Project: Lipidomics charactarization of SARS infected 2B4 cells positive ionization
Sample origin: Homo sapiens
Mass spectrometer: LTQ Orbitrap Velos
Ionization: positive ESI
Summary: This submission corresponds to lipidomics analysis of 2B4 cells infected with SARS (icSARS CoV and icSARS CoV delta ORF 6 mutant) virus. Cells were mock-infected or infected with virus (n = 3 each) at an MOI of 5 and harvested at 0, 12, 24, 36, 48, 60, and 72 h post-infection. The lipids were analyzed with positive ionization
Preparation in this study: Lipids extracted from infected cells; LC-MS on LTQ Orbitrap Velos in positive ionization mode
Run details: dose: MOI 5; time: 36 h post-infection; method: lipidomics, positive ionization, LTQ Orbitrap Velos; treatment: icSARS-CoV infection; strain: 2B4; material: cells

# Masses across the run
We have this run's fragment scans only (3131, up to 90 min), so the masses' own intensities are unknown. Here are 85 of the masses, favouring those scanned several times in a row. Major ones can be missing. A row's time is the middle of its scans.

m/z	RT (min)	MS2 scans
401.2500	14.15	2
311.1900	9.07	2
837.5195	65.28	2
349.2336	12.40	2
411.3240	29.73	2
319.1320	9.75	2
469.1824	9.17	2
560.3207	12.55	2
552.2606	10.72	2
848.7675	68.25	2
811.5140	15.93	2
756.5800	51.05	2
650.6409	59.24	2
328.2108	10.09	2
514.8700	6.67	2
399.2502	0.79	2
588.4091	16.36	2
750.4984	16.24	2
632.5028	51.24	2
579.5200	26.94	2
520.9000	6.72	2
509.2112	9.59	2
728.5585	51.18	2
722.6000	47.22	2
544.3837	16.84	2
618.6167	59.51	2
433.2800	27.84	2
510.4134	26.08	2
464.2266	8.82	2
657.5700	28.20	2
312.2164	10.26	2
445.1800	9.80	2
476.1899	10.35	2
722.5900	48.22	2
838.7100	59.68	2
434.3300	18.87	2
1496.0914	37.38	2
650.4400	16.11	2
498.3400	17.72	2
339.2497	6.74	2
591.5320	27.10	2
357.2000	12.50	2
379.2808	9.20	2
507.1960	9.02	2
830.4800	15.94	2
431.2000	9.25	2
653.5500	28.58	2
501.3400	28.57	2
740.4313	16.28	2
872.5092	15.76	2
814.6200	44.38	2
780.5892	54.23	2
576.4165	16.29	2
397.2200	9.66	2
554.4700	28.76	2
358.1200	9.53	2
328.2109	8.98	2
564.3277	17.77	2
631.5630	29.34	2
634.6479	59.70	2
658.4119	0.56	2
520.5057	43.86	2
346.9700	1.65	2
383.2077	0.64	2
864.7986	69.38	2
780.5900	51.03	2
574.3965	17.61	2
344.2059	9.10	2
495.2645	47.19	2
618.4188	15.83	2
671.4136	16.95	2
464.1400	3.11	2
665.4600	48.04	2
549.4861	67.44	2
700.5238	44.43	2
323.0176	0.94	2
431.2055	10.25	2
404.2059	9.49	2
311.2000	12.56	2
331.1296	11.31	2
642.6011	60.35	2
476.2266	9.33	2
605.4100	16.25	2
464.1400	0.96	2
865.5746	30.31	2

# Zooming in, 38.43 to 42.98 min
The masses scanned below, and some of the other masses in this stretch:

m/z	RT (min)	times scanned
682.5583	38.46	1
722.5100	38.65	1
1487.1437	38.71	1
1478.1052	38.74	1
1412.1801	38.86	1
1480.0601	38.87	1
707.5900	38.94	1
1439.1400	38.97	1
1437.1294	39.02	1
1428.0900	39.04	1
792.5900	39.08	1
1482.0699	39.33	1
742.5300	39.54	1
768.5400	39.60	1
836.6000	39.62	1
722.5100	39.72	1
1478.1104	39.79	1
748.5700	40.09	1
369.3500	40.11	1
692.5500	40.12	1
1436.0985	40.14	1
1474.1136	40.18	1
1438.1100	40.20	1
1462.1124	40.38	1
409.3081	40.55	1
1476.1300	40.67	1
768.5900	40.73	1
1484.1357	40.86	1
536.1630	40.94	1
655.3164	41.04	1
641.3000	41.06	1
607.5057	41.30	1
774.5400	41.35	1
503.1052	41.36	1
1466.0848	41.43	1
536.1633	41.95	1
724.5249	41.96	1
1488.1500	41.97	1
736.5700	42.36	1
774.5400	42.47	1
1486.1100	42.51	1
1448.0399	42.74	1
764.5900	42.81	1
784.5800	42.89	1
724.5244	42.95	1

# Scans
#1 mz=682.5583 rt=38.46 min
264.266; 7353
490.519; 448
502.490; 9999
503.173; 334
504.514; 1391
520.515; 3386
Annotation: Tentative composition C40H76NO7+. A better scan would help confirm this.

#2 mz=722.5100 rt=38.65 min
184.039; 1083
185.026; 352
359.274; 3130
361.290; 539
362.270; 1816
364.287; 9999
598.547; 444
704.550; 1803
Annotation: Tentative composition C41H73NO7P+. A better scan would help confirm this.
Peak formulas, by exact mass: 362.270 C22H36NO3+; 361.290 C27H37+; 359.274 C27H35+; 184.039 C11H6NO2+

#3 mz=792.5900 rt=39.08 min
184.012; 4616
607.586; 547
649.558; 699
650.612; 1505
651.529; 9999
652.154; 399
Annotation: Tentative composition C46H83NO7P+. A better scan would help confirm this.
Peak formulas, by exact mass: 651.529 C36H76O7P+; 649.558 C44H73O3+

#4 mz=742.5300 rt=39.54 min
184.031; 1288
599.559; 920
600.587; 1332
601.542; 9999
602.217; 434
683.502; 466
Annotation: Tentative composition C39H78NNaO8P+. A better scan would help confirm this.
Peak formulas, by exact mass: 683.502 C39H72O7P+; 599.559 C37H75O5+

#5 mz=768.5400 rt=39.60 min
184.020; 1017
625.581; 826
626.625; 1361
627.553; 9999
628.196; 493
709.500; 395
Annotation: Tentative composition C43H77NO8P+. The selected precursor is its M+2 isotope peak.

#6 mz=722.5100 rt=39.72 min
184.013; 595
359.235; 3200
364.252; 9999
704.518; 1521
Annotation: Ion formula C41H73NO7P+; adduct and structure open. Likely class: Glycerophospholipids. A better scan would help confirm this.

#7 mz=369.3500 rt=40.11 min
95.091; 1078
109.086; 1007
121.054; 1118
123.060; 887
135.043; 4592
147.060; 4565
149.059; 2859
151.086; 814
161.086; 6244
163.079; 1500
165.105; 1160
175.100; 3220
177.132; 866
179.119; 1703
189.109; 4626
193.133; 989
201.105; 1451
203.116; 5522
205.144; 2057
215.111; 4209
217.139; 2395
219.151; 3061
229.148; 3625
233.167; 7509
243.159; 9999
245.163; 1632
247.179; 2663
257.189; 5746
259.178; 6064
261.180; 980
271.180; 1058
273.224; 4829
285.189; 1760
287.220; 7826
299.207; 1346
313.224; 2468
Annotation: Ion formula C27H45+; adduct and structure open. A better scan would help confirm this. Much of the strong signal is not assigned to this ion.

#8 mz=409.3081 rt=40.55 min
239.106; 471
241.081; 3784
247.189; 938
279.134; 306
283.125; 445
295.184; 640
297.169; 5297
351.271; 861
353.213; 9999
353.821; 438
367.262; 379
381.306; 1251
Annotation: Tentative composition C28H41O2+. A better scan would help confirm this. Much of the strong signal is not assigned to this ion.

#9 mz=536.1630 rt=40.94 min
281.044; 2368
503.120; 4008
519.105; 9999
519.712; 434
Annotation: Likely siloxane background ion. A better scan would help confirm this.

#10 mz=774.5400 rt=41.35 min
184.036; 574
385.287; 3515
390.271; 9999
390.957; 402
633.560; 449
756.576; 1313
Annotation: Tentative composition C45H77NO7P+. A better scan would help confirm this.

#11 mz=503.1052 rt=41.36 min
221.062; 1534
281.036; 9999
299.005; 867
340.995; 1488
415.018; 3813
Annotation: Likely siloxane background ion. A better scan would help confirm this.

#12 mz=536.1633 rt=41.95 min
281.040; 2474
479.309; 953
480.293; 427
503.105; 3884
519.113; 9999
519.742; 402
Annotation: Likely siloxane background ion. A better scan would help confirm this.

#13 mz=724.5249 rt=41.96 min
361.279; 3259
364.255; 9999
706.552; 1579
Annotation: Tentative composition C41H75NO7P+.

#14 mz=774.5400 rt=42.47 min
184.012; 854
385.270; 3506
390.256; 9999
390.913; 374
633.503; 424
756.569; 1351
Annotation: Tentative composition C45H77NO7P+.
Peak formulas, by exact mass: 385.270 C18H42O6P+

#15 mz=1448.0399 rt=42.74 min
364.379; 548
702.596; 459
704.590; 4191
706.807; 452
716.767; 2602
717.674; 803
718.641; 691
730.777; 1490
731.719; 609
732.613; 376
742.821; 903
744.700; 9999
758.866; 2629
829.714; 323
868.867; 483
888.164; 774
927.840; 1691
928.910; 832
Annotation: Tentative composition C82H149N2O14P2+. Another ion of the same compound would help confirm this. Much of the strong signal is not assigned to this ion.

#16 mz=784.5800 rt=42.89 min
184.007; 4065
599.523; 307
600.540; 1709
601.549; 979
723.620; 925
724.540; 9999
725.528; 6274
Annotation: Tentative composition C44H83NO8P+.
Peak formulas, by exact mass: 724.540 C42H77O7P+•

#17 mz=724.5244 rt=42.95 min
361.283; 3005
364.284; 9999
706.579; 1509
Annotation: Tentative composition C43H70N3O6+.
Peak formulas, by exact mass: 364.284 C22H38NO3+; 361.283 C22H37N2O2+

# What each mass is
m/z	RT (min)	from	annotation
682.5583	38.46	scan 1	tentatively C40H76NO7+
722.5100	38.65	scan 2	tentatively C41H73NO7P+
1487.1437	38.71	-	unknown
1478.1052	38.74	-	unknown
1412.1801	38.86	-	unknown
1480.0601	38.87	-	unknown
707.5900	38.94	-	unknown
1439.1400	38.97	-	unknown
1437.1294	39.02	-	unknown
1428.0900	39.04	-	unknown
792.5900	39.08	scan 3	tentatively C46H83NO7P+
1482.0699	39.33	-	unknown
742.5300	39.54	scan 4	tentatively C39H78NNaO8P+
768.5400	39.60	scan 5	perhaps an isotope peak of C43H77NO8P+
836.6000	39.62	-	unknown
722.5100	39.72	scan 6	probably C41H73NO7P+
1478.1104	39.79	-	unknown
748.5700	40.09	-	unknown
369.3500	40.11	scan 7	probably C27H45+ (the spectrum may be mixed)
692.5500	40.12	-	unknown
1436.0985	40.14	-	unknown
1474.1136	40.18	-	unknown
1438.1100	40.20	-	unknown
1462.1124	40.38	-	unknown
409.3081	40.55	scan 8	tentatively C28H41O2+ (the spectrum may be mixed)
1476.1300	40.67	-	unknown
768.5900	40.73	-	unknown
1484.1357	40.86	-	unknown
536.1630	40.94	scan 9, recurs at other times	probably a siloxane background ion (perhaps background, or a peak's tail)
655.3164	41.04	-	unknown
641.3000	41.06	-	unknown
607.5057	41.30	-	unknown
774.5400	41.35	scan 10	tentatively C45H77NO7P+
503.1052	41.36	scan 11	probably a siloxane background ion
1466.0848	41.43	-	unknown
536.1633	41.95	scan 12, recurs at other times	probably a siloxane background ion (perhaps background, or a peak's tail)
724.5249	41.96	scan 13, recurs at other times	tentatively C41H75NO7P+ (perhaps background, or a peak's tail)
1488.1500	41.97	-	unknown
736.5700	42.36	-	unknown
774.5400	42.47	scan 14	tentatively C45H77NO7P+
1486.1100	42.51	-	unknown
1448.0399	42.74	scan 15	tentatively C82H149N2O14P2+ (the spectrum may be mixed)
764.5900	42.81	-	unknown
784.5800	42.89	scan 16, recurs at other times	tentatively C44H83NO8P+ (perhaps background, or a peak's tail)
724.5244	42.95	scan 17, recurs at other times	tentatively C43H70N3O6+ (perhaps background, or a peak's tail)